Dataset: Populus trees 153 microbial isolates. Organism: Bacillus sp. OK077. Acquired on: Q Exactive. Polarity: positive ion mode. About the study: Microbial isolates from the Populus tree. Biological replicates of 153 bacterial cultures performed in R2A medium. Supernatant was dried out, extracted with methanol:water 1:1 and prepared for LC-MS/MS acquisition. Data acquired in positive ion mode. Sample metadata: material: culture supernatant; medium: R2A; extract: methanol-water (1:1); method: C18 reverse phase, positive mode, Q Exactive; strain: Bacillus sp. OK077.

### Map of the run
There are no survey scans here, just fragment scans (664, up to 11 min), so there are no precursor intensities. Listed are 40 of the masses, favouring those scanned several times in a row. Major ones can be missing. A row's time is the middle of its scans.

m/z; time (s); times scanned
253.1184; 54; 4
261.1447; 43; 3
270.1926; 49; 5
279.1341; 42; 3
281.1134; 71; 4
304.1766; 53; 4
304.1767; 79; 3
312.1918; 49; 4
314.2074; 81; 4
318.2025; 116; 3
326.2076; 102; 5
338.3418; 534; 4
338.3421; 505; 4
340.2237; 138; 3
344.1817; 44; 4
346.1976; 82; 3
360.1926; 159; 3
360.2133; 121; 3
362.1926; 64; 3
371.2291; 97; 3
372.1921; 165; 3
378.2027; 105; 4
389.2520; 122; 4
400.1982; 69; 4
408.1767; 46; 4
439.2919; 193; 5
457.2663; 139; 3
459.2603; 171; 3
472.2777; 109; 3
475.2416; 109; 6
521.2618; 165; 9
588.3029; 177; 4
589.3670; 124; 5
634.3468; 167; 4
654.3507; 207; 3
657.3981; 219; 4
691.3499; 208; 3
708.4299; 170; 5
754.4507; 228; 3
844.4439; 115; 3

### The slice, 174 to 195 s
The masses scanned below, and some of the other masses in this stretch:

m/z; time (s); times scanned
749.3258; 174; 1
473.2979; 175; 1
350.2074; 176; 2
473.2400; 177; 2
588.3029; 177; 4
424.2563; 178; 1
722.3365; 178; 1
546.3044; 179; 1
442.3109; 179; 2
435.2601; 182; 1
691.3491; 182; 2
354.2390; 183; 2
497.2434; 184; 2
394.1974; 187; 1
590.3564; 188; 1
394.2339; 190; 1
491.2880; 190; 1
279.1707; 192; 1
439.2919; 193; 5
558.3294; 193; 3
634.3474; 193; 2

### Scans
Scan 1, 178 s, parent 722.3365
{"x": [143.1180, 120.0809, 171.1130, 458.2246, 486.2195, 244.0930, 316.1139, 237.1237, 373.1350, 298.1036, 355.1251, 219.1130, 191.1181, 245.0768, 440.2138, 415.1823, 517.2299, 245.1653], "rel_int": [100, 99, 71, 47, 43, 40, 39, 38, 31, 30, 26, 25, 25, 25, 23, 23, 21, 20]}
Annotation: Likely formula C32H47N7O12 ([M+H]+, ion C32H48N7O12+). Confidence 0.89.
Peaks: m/z 143.1180 C7H15N2O+ | m/z 171.1130 C8H15N2O2+ | m/z 191.1181 C11H15N2O+ | m/z 219.1130 C12H15N2O2+ | m/z 237.1237 C12H17N2O3+ | m/z 244.0930 C9H14N3O5+ | m/z 245.0768 C9H13N2O6+ | m/z 245.1653 C15H21N2O+ | m/z 298.1036 C12H16N3O6+ | m/z 316.1139 C12H18N3O7+ | m/z 486.2195 C20H32N5O9+

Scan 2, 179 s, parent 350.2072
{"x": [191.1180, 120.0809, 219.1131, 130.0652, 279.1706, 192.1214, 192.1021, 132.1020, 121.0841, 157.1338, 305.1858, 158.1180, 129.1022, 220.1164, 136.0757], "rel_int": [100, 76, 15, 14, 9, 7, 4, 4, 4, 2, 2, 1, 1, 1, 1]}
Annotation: [M+H]+ of C18H27N3O4; a weak lead is Ala-Phe-Leu, CC(C)CC(NC(=O)C(Cc1ccccc1)NC(=O)C(C)N)C(=O)O or something close to it. Confidence 0.51.
Peaks: m/z 130.0652 C9H8N+ | m/z 132.1020 C6H14NO2+ | m/z 191.1180 C11H15N2O+ | m/z 192.1021 C11H14NO2+ | m/z 219.1131 C12H15N2O2+ | m/z 279.1706 C15H23N2O3+ (C3H5NO lost)
Structure candidates for C18H27N3O4 [M+H]+, most likely first: 0.11 Ala-Phe-Leu, CC(C)CC(NC(=O)C(Cc1ccccc1)NC(=O)C(C)N)C(=O)O | 0.06 Ala-Phe-Ile, CCC(C)C(NC(=O)C(Cc1ccccc1)NC(=O)C(C)N)C(=O)O | 0.83 not listed

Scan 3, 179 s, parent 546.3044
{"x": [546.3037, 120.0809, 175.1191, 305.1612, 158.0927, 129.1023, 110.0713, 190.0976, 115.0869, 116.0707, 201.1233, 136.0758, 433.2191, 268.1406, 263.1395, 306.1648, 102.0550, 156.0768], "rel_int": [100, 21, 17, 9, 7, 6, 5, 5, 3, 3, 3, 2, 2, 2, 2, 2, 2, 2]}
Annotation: By mass alone: 158.0927 C6H12N3O2+, 156.0768 C6H10N3O2+, 136.0758 C8H10NO+, 116.0707 C5H10NO2+, 115.0869 C5H11N2O+, 110.0713 C5H8N3+, 102.0550 C4H8NO2+. Possible markers: 110.0713 (histidine immonium). Candidate ion formulas, none certain: C26H40N7O6+ 0.12. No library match.

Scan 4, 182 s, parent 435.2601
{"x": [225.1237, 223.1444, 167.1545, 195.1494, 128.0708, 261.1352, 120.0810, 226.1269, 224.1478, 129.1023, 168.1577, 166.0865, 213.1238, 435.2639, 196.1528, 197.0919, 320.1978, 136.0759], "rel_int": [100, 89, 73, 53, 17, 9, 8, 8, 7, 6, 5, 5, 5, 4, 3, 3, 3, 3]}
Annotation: Likely formula C22H34N4O5 ([M+H]+, ion C22H35N4O5+). Confidence 0.81.
Peaks: m/z 128.0708 C6H10NO2+ | m/z 166.0865 C9H12NO2+ | m/z 167.1545 C10H19N2+ | m/z 195.1494 C11H19N2O+ | m/z 213.1238 C10H17N2O3+ | m/z 223.1444 C12H19N2O2+ | m/z 225.1237 C11H17N2O3+ | m/z 261.1352 C13H17N4O2+ | m/z 435.2639 C22H35N4O5+ precursor

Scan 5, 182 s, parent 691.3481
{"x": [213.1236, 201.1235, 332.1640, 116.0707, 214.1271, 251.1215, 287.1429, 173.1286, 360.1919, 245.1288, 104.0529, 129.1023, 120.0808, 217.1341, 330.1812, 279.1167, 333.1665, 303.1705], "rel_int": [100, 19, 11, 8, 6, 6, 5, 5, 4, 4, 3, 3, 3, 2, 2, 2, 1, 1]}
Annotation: Tentative composition C33H51N6O8S+. Confidence 0.89.
Peaks: m/z 116.0707 C5H10NO2+ | m/z 173.1286 C8H17N2O2+ | m/z 201.1235 C9H17N2O3+ | m/z 213.1236 C10H17N2O3+ | m/z 245.1288 C14H17N2O2+ | m/z 251.1215 C13H19N2OS+

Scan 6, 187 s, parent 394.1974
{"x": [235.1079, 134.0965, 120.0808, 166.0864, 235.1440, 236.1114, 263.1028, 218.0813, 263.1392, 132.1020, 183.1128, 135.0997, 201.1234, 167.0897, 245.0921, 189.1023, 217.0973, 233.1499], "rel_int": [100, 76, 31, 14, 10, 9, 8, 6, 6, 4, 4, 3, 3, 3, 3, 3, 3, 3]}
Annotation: [M+H]+ of C19H27N3O6; a weak lead is Leu-Asp-Phe, CC(C)CC(N)C(=O)NC(CC(=O)O)C(=O)NC(Cc1ccccc1)C(=O)O or something close to it. Confidence 0.51.
Peaks: m/z 132.1020 C6H14NO2+ | m/z 134.0965 C9H12N+ | m/z 166.0864 C9H12NO2+ | m/z 218.0813 C12H12NO3+ | m/z 235.1079 C12H15N2O3+ | m/z 235.1440 C13H19N2O2+ | m/z 263.1028 C13H15N2O4+ | m/z 263.1392 C14H19N2O3+

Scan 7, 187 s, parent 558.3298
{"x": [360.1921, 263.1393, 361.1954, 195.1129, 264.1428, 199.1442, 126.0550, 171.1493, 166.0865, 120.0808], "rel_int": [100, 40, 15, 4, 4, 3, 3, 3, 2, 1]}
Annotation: Likely CC(C)C(N)C(=O)NC(C(=O)N1CCCC1C(=O)N1CCCC1C(=O)NC(Cc1ccccc1)C(=O)O)C(C)C or a close isomer (C29H43N5O6, [M+H]+). Confidence 0.78. Class: Polypeptides.
Peaks: m/z 263.1393 C14H19N2O3+ | m/z 360.1921 C19H26N3O4+

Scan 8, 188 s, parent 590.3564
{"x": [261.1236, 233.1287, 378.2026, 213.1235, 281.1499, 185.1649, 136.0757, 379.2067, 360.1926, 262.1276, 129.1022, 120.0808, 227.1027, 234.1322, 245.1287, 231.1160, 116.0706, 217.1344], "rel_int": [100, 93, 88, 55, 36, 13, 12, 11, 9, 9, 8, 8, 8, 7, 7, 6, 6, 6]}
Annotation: Likely formula C30H47N5O7 ([M+H]+, ion C30H48N5O7+). Confidence 0.89.
Peaks: m/z 116.0706 C5H10NO2+ | m/z 136.0757 C8H10NO+ | m/z 185.1649 C10H21N2O+ | m/z 213.1235 C10H17N2O3+ | m/z 217.1344 C13H17N2O+ | m/z 227.1027 C10H15N2O4+ | m/z 233.1287 C13H17N2O2+ | m/z 245.1287 C14H17N2O2+ | m/z 261.1236 C14H17N2O3+ | m/z 281.1499 C14H21N2O4+ | m/z 360.1926 C19H26N3O4+ | m/z 378.2026 C19H28N3O5+

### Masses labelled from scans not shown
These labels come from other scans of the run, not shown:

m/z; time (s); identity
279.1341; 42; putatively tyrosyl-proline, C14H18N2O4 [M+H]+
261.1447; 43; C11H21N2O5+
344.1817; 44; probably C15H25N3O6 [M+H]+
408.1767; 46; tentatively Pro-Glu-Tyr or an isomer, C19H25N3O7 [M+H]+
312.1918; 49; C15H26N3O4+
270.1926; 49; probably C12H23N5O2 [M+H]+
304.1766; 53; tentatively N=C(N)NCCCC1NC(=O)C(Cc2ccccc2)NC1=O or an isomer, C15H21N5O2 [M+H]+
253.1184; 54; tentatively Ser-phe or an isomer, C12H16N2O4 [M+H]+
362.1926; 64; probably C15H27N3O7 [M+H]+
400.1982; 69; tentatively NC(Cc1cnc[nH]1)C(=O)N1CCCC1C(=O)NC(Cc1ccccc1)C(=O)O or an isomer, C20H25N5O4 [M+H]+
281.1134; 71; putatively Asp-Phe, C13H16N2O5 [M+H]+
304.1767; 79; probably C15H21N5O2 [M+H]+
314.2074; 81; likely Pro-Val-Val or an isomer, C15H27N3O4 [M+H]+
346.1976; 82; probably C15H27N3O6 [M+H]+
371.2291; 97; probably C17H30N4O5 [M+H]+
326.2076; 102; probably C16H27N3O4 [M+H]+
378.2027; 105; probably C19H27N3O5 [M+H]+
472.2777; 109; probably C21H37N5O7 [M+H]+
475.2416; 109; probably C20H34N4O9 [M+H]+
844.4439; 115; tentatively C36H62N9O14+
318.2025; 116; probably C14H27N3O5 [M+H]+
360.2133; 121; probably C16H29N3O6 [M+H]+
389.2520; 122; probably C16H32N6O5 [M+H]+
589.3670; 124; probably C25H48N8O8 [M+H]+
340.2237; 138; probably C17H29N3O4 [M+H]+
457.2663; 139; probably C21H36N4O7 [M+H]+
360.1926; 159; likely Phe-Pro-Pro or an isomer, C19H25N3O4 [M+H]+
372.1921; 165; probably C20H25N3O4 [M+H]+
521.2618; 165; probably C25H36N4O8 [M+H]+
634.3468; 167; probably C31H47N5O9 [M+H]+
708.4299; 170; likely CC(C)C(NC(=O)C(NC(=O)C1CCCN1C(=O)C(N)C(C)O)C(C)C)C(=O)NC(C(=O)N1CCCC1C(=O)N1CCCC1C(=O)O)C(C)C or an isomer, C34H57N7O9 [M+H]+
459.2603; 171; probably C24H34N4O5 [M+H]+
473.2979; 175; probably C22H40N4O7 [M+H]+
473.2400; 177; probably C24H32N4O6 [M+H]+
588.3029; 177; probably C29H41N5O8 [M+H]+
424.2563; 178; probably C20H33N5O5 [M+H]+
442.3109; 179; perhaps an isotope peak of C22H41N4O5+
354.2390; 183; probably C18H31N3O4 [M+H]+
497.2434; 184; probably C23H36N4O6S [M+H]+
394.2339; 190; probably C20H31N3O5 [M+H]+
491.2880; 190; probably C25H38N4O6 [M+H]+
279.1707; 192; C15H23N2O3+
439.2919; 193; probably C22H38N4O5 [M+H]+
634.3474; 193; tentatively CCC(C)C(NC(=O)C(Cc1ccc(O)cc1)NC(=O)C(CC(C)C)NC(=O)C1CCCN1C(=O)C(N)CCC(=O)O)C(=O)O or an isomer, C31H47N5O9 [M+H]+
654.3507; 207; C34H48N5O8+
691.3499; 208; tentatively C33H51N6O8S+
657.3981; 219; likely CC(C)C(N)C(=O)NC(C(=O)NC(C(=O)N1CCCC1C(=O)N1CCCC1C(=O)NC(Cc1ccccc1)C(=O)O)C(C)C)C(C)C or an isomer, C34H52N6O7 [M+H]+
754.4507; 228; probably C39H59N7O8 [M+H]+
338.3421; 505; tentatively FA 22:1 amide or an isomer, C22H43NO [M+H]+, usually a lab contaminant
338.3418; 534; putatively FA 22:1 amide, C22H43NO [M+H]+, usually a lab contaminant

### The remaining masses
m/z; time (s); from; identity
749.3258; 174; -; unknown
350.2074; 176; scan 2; tentatively Ala-Phe-Leu or an isomer, C18H27N3O4 [M+H]+
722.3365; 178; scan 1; probably C32H47N7O12 [M+H]+
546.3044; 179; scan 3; unknown
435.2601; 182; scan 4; probably C22H34N4O5 [M+H]+
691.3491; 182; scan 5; tentatively C33H51N6O8S+
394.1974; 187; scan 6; tentatively Leu-Asp-Phe or an isomer, C19H27N3O6 [M+H]+
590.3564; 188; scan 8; probably C30H47N5O7 [M+H]+
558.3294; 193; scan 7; likely CC(C)C(N)C(=O)NC(C(=O)N1CCCC1C(=O)N1CCCC1C(=O)NC(Cc1ccccc1)C(=O)O)C(C)C or an isomer, C29H43N5O6 [M+H]+